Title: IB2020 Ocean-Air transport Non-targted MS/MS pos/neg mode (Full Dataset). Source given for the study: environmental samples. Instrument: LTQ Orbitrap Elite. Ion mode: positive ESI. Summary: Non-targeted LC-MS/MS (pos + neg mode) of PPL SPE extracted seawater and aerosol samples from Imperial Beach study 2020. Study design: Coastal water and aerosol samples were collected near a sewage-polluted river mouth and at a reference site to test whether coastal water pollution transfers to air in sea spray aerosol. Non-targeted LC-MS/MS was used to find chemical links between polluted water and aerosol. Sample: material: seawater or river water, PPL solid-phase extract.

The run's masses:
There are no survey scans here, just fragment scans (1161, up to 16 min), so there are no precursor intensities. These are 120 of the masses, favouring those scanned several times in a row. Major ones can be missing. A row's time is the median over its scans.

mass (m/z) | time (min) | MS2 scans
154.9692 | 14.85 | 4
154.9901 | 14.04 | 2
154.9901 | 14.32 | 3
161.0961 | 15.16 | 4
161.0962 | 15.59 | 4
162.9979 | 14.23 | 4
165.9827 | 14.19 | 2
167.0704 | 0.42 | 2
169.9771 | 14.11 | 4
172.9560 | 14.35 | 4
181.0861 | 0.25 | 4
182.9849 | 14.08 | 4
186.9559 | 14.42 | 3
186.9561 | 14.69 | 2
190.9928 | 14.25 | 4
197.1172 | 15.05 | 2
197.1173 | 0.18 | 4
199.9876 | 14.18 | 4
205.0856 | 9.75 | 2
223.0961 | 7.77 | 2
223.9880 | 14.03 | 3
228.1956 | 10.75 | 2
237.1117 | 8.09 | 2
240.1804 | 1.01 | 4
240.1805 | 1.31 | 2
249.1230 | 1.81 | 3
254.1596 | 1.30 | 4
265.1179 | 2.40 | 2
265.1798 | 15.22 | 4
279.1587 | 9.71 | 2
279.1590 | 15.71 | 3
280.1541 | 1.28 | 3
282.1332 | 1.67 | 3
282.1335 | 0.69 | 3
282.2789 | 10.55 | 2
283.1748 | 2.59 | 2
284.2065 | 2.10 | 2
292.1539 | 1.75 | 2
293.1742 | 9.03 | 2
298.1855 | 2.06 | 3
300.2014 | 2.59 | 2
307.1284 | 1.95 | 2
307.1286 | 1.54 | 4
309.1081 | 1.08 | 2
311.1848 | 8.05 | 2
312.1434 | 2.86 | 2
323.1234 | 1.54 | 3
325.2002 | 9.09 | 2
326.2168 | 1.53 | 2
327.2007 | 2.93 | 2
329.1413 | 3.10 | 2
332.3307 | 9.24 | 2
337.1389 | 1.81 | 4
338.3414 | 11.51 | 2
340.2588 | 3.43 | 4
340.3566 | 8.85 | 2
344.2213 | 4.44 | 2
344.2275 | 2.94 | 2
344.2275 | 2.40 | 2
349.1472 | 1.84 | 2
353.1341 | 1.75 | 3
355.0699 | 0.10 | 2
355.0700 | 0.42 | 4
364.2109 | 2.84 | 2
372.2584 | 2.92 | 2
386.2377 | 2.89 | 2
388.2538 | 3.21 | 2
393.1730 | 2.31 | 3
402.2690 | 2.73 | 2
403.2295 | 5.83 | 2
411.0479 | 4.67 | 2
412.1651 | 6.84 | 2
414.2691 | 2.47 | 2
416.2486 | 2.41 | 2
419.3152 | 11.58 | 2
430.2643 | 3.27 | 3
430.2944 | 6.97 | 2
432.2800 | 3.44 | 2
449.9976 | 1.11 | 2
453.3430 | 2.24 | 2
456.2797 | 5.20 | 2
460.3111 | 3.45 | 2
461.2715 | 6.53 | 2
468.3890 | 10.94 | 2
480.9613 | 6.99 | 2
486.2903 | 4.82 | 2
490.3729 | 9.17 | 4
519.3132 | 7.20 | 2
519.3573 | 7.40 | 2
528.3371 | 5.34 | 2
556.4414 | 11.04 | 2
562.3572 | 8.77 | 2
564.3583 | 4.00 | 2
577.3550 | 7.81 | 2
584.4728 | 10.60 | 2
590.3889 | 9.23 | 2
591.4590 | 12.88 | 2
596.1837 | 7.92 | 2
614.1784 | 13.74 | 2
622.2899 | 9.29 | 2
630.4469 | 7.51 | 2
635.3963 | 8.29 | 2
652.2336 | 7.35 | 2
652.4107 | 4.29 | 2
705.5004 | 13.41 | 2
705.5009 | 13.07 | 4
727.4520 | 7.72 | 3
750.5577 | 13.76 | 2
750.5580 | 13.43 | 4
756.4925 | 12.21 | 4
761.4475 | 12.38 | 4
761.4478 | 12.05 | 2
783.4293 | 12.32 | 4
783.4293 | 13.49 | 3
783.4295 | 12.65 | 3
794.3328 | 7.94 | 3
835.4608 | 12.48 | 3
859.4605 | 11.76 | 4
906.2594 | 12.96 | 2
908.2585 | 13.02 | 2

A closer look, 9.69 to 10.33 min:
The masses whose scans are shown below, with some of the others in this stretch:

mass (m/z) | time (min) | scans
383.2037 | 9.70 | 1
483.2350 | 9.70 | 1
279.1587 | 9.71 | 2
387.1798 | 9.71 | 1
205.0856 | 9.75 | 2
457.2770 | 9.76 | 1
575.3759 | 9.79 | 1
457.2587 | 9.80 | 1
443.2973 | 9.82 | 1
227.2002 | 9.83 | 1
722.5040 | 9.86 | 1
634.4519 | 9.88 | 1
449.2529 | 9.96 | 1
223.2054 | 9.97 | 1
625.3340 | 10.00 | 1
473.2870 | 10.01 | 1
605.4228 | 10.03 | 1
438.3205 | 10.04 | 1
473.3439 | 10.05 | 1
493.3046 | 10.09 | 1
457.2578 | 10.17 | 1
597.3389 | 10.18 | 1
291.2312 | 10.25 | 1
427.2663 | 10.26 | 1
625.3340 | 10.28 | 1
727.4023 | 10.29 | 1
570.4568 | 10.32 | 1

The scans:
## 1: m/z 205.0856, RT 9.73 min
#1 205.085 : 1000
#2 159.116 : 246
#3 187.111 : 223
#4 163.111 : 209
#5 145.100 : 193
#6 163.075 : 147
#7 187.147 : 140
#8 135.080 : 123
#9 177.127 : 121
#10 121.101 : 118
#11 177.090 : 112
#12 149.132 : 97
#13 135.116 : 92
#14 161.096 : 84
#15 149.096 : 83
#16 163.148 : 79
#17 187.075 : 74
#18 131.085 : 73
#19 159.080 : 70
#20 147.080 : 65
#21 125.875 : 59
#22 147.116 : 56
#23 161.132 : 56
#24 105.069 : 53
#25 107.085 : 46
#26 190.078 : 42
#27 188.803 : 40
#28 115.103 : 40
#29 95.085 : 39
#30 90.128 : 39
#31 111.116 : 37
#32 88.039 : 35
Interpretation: Ion formula probably C12H13O3+.

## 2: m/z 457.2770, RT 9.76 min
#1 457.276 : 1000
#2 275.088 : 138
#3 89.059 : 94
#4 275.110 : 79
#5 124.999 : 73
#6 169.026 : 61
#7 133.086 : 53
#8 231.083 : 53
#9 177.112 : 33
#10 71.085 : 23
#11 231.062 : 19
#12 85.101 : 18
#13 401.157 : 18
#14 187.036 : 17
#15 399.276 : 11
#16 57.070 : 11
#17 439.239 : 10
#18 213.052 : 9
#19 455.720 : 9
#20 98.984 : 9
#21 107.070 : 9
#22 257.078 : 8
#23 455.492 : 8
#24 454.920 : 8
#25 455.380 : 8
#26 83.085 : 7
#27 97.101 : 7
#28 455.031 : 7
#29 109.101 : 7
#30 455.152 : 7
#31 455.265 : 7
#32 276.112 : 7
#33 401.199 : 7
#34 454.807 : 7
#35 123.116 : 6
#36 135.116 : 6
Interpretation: Ion formula probably C22H42NaO8+.
Peaks:
  57.070 C4H9+
  71.085 C5H11+
  83.085 C6H11+
  85.101 C6H13+
  89.059 C4H9O2+
  97.101 C7H13+
  107.070 C4H11O3+
  109.101 C8H13+
  123.116 C9H15+
  133.086 C6H13O3+
  135.116 C10H15+
  177.112 C8H17O4+
  231.083 C8H16NaO6+
  457.276 precursor
Structure candidates for C22H42O8 [M+Na]+, most likely first:
  CCCCCCCCCCCC(=O)OCC(O)C1OCC(OCCO)C1OCCO 0.49
  something else 0.51

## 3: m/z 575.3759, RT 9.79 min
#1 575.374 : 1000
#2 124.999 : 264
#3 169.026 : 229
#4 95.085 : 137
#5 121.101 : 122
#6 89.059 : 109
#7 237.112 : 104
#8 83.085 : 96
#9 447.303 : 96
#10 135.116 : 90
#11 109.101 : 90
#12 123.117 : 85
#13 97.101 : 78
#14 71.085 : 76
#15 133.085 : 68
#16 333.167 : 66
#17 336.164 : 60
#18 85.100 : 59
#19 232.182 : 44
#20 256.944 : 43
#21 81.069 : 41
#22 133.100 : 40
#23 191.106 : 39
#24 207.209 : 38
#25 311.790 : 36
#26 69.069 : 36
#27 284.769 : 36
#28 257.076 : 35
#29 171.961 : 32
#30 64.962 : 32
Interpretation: Likely CCCCCCCCCCCC(=O)OCCOCCOCCOCCOCCOCCOCCOCCO or a close isomer (C28H56O10, [M+Na]+). Another ion of the same compound would help confirm this.
Peaks:
  69.069 C5H9+
  71.085 C5H11+
  81.069 C6H9+
  83.085 C6H11+
  85.100 C6H13+
  89.059 C4H9O2+
  95.085 C7H11+
  97.101 C7H13+
  109.101 C8H13+
  121.101 C9H13+
  123.117 C9H15+
  133.085 C6H13O3+
  133.100 C10H13+
  135.116 C10H15+
  191.106 C12H15O2+
  207.209 C15H27+
  232.182 C16H24O+•
  575.374 precursor

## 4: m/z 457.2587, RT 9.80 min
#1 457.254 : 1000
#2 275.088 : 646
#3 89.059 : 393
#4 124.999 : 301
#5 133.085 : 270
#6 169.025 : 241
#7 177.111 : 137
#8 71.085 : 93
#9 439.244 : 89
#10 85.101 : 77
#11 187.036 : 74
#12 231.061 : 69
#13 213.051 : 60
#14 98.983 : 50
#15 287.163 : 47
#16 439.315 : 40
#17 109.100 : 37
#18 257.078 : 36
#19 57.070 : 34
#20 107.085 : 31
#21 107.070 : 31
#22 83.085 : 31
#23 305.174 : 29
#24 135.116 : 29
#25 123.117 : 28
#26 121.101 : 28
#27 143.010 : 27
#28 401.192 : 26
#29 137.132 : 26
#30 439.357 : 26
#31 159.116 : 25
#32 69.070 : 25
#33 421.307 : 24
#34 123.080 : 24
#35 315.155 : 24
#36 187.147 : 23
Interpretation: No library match. No confident formula. Low-mass fragments fit 133.085 C6H13O3+, 109.100 C8H13+, 89.059 C4H9O2+, 85.101 C6H13+, 71.085 C5H11+, 57.070 C4H9+.

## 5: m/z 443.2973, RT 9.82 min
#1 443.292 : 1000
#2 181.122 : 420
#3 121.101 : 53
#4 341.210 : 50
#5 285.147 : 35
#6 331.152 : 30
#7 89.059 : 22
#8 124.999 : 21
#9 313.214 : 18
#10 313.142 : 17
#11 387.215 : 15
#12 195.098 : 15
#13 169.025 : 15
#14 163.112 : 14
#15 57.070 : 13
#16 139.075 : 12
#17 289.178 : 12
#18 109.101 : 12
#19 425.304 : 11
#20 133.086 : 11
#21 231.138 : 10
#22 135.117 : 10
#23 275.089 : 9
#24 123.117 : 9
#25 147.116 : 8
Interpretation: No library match. Candidate ion formulas, none certain: C22H44NaO7+ 0.11. Low-mass fragments fit 121.101 C9H13+, 89.059 C4H9O2+.

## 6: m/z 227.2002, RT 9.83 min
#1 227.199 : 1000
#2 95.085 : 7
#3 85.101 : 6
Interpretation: Composition C14H27O2+; not identified further. A better scan would help confirm this.
Peaks:
  85.101 C6H13+
  95.085 C7H11+
  227.199 precursor

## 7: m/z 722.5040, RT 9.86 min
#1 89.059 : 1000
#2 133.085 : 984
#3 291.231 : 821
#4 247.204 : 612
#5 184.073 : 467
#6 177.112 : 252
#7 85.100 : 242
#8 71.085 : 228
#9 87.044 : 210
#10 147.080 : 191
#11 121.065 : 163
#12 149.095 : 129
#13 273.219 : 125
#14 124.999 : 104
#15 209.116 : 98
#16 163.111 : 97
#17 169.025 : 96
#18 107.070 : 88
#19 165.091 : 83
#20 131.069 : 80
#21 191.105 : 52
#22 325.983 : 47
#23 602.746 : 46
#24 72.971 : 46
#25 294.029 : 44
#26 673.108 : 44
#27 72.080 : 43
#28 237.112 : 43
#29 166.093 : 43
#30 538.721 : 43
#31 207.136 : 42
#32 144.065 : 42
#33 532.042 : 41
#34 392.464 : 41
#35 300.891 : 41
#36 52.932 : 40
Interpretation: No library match. No confident formula. Low-mass fragments fit 165.091 C10H13O2+, 163.111 C11H15O+, 149.095 C10H13O+, 133.085 C6H13O3+, 131.069 C6H11O3+, 121.065 C8H9O+, 107.070 C4H11O3+, 89.059 C4H9O2+, 87.044 C4H7O2+, 85.100 C6H13+, 71.085 C5H11+.

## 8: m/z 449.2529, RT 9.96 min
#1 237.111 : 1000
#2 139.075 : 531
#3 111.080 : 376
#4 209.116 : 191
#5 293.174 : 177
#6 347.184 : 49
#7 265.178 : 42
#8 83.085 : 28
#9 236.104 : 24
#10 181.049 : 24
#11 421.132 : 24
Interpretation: Ion formula probably C25H37O7+.
Peaks:
  111.080 C7H11O+
  139.075 C8H11O2+
  209.116 C12H17O3+
  237.111 C13H17O4+
  265.178 C16H25O3+
  293.174 C17H25O4+
  347.184 C20H27O5+

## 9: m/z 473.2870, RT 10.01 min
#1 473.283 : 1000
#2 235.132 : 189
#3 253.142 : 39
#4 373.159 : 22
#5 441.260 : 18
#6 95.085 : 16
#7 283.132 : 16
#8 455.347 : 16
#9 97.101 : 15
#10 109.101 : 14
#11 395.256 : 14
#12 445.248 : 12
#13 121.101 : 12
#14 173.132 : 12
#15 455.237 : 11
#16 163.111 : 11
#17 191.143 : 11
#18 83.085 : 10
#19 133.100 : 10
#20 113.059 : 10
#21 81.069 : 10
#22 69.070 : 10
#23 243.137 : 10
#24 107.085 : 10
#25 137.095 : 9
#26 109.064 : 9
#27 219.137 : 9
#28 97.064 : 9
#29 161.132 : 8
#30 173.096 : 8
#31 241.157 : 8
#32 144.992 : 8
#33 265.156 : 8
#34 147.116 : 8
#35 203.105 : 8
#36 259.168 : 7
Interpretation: C26H42NaO6+; most likely C26H42O6 as [M+Na]+. No structure assigned. A better scan would help confirm this.
Peaks:
  69.070 C5H9+
  81.069 C6H9+
  83.085 C6H11+
  95.085 C7H11+
  97.064 C6H9O+
  97.101 C7H13+
  107.085 C8H11+
  109.064 C7H9O+
  109.101 C8H13+
  113.059 C6H9O2+
  121.101 C9H13+
  133.100 C10H13+
  137.095 C9H13O+
  147.116 C11H15+
  161.132 C12H17+
  163.111 C11H15O+
  173.096 C12H13O+
  173.132 C13H17+
  191.143 C13H19O+
  219.137 C14H19O2+
  235.132 C14H19O3+
  241.157 C17H21O+
  243.137 C16H19O2+
  253.142 C14H21O4+
  373.159 C19H26NaO6+
  395.256 C26H35O3+
  441.260 C25H38NaO5+ loss of CH4O
  473.283 precursor

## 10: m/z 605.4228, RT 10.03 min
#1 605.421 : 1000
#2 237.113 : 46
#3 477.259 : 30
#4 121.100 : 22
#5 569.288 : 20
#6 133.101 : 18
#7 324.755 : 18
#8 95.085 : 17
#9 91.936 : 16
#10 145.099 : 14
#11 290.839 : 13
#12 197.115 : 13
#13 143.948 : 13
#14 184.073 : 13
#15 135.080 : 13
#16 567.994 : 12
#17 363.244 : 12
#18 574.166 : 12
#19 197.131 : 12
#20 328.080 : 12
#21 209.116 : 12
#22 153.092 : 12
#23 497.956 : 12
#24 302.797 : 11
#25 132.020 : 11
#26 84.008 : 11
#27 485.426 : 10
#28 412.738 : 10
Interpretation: Ion formula probably C30H62NaO10+. Another ion of the same compound would help confirm this.

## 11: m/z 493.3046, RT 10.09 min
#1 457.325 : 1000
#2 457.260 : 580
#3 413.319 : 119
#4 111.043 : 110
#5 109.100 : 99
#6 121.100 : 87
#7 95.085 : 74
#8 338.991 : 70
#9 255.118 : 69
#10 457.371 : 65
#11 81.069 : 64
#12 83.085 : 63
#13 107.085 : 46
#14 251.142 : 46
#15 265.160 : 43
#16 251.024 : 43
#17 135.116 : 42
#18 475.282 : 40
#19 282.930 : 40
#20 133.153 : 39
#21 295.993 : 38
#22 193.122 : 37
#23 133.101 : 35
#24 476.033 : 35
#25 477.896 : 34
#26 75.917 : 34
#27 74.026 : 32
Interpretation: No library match. No confident formula. Low-mass fragments fit 121.100 C9H13+, 111.043 C6H7O2+, 109.100 C8H13+, 95.085 C7H11+, 83.085 C6H11+, 81.069 C6H9+.

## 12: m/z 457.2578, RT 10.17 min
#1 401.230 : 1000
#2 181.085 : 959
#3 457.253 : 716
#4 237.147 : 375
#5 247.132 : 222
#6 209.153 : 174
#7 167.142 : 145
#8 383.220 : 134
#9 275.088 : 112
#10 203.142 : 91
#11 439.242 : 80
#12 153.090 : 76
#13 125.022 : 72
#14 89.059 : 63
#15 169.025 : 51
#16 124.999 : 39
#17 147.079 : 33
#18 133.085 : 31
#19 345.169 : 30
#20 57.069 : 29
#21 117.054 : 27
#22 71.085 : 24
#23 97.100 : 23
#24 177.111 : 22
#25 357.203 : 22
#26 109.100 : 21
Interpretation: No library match. Candidate ion formulas, none certain: C27H37O6+ 0.82. If C27H37O6+: assigned product ions: 401.230 C24H33O5+, 383.220 C24H31O4+, 247.132 C15H19O3+, 237.147 C14H21O3+, 209.153 C13H21O2+, 203.142 C14H19O+, 181.085 C10H13O3+, 167.142 C11H19O+, 153.090 C9H13O2+, 125.022 C6H5O3+.

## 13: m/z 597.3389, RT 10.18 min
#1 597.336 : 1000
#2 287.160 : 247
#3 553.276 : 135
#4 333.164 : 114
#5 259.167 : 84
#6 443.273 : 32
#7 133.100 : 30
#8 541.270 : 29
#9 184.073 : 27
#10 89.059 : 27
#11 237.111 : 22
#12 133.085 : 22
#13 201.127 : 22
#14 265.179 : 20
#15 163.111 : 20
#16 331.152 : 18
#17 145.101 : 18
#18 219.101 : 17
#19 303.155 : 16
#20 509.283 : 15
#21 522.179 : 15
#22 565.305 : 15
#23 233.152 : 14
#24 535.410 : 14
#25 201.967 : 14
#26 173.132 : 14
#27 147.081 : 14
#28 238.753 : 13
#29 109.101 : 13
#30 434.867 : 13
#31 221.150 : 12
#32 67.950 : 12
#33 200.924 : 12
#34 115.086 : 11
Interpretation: Ion formula probably C33H50NaO8+.
Peaks:
  109.101 C8H13+
  133.100 C10H13+
  145.101 C11H13+
  163.111 C11H15O+
  173.132 C13H17+
  201.127 C14H17O+
  219.101 C13H15O3+
  221.150 C12H22NaO2+
  233.152 C15H21O2+
  237.111 C13H17O4+
  259.167 C17H23O2+
  265.179 C16H25O3+
  287.160 C16H24NaO3+
  303.155 C16H24NaO4+
  331.152 C19H23O5+
  553.276 C30H42NaO8+ loss of C3H8
  597.336 precursor
Structure candidates for C33H50O8 [M+Na]+, most likely first:
  CCCCC1(OC)CCC2(CCC(C)C(CC=C(C)C=CC(O)C(C)C=CC(=O)O)O2)OC1C=CC(C)=CC(=O)O 0.09
  Milbemycin beta10, CCC1OC2(CCC1C)CC1CC(CC=C(C)CC(C)C=CC=C(CO)C3(O)C(C=C(C)C(OC)C3O)C(=O)O1)O2 0.05
  CCCCC1(C(C=CC(C)=CC(=O)O)OC)CCC2(CCC(C)C(CC=C(C)C=CC(O)C(C)C=CC(=O)O)O2)O1 0.04
  something else 0.82

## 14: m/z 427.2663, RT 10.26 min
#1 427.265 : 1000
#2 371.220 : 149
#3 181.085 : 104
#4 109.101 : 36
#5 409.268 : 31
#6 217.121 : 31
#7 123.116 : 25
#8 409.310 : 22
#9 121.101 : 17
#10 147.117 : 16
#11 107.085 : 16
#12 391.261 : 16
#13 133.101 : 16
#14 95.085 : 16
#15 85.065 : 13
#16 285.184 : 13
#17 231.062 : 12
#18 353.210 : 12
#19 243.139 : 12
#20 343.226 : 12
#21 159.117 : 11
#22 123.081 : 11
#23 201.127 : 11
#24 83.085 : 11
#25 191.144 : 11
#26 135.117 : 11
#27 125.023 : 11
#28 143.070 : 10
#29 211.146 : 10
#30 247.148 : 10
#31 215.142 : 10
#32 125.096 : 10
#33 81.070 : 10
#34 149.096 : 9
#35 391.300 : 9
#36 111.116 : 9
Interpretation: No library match. No confident formula. Low-mass fragments fit 147.117 C11H15+, 143.070 C7H11O3+, 133.101 C10H13+, 125.096 C8H13O+, 125.023 C6H5O3+, 123.116 C9H15+, 111.116 C8H15+, 109.101 C8H13+, 107.085 C8H11+, 95.085 C7H11+, 85.065 C5H9O+, 83.085 C6H11+, 81.070 C6H9+.

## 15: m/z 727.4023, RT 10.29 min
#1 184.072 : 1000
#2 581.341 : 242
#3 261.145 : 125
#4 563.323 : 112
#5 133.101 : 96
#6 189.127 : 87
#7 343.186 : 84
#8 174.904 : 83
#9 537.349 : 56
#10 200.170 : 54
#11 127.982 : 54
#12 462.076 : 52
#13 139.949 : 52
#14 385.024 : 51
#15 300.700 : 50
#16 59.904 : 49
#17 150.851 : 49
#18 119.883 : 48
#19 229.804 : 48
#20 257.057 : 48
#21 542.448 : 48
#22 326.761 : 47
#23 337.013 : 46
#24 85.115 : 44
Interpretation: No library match. No confident formula. Mass differences fit C6H10O4 to 581.341. Low-mass fragments fit 133.101 C10H13+.

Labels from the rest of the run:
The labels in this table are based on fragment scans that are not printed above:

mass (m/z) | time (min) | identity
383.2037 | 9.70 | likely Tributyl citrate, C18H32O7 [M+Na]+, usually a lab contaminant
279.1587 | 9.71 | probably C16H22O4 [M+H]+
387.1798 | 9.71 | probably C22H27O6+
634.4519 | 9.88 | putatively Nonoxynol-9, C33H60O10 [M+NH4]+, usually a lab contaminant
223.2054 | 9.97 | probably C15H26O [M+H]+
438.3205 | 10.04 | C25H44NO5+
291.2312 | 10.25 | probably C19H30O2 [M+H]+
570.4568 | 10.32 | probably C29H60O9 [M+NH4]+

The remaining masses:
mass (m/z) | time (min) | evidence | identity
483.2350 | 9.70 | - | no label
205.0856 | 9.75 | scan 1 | tentatively C12H13O3+
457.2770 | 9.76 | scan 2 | tentatively C22H42NaO8+
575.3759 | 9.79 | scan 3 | likely CCCCCCCCCCCC(=O)OCCOCCOCCOCCOCCOCCOCCOCCO or an isomer, C28H56O10 [M+Na]+, usually a lab contaminant
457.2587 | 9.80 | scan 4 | no label
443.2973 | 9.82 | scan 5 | no label
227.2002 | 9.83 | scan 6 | probably C14H27O2+
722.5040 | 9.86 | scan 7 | no label
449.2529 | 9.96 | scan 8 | tentatively C25H37O7+
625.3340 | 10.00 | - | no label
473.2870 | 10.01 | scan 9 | probably C26H42O6 [M+Na]+
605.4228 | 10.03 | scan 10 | tentatively C30H62NaO10+
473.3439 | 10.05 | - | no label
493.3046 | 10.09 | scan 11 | no label
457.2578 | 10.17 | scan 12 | no label
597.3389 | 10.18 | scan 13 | tentatively C33H50NaO8+
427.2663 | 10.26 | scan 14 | no label
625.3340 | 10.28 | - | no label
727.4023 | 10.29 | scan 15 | no label